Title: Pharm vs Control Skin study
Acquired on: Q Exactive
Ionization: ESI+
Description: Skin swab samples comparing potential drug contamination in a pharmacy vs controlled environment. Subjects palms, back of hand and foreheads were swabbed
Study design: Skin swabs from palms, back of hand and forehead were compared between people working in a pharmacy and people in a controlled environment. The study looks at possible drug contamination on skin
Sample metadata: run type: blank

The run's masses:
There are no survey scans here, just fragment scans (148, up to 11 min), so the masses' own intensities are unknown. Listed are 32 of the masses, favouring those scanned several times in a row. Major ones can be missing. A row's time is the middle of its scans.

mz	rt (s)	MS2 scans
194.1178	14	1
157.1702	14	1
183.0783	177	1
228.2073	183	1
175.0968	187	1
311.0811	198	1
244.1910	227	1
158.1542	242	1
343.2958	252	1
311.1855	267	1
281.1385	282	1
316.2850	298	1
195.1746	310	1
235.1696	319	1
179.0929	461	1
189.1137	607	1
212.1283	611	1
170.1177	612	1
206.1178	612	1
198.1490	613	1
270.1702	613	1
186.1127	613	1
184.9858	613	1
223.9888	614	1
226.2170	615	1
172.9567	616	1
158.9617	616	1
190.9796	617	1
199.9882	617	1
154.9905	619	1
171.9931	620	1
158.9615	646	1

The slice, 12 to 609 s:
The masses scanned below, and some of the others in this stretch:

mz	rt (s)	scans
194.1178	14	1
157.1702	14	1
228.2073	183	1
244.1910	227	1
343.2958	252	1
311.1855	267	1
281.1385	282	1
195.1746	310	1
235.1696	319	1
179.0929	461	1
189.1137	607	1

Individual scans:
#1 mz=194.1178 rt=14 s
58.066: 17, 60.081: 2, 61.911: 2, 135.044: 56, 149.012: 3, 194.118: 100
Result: Likely formula C11H15NO2 ([M+H]+, ion C11H16NO2+). (p = 0.94).
Ranked candidates for C11H15NO2 [M+H]+: 1,3-Benzodioxolylbutanamine, CCC(N)Cc1ccc2c(c1)OCO2: 0.10 | CNC(C)Cc1cccc(C(=O)O)c1 (in silico): 0.06 | 3-[[ethyl(methyl)amino]methyl]benzoic acid, CCN(C)Cc1cccc(C(=O)O)c1: 0.04 | none of these: 0.80
Annotated peaks: 58.066 C3H8N+ | 135.044 C8H7O2+ loss of C3H9N | 194.118 C11H16NO2+ (precursor)

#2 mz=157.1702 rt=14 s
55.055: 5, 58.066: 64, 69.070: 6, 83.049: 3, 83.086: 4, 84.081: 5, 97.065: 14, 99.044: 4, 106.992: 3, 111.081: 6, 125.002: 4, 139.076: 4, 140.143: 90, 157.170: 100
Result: Likely formula C9H20N2 ([M+H]+, ion C9H21N2+). (p = 0.99).
Ranked candidates for C9H20N2 [M+H]+: 4-Amino-2,2,6,6-tetramethylpyridine, CC1(C)CC(N)CC(C)(C)N1: 0.13 | none of these: 0.87
Annotated peaks: 55.055 C4H7+ | 58.066 C3H8N+ loss of C6H13N | 69.070 C5H9+ loss of C4H12N2 | 84.081 C5H10N+ loss of C4H11N | 140.143 C9H18N+ loss of NH3 | 157.170 C9H21N2+ (precursor)

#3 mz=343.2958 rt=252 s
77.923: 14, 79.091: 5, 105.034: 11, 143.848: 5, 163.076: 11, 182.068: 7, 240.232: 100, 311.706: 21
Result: The ion is C19H39N2O3+. (p = 0.99).
Annotated peaks: 105.034 C7H5O+ | 163.076 C10H11O2+ | 240.232 C15H30NO+

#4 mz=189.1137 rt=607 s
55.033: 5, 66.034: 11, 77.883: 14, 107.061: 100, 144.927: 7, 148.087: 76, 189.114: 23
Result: The ion is C10H13N4+. (p = 1.00).
Annotated peaks: 66.034 C4H4N+ | 107.061 C6H7N2+ loss of C4H6N2 | 148.087 C8H10N3+ loss of C2H3N | 189.114 C10H13N4+ (precursor)

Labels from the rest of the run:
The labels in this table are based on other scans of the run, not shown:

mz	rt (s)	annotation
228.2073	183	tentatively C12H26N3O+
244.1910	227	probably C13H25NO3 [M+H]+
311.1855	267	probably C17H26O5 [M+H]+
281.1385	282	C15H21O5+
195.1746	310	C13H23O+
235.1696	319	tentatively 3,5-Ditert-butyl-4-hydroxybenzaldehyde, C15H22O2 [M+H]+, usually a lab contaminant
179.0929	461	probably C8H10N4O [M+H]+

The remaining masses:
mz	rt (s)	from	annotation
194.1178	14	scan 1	probably C11H15NO2 [M+H]+
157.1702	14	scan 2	probably C9H20N2 [M+H]+
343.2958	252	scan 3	C19H39N2O3+
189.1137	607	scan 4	C10H13N4+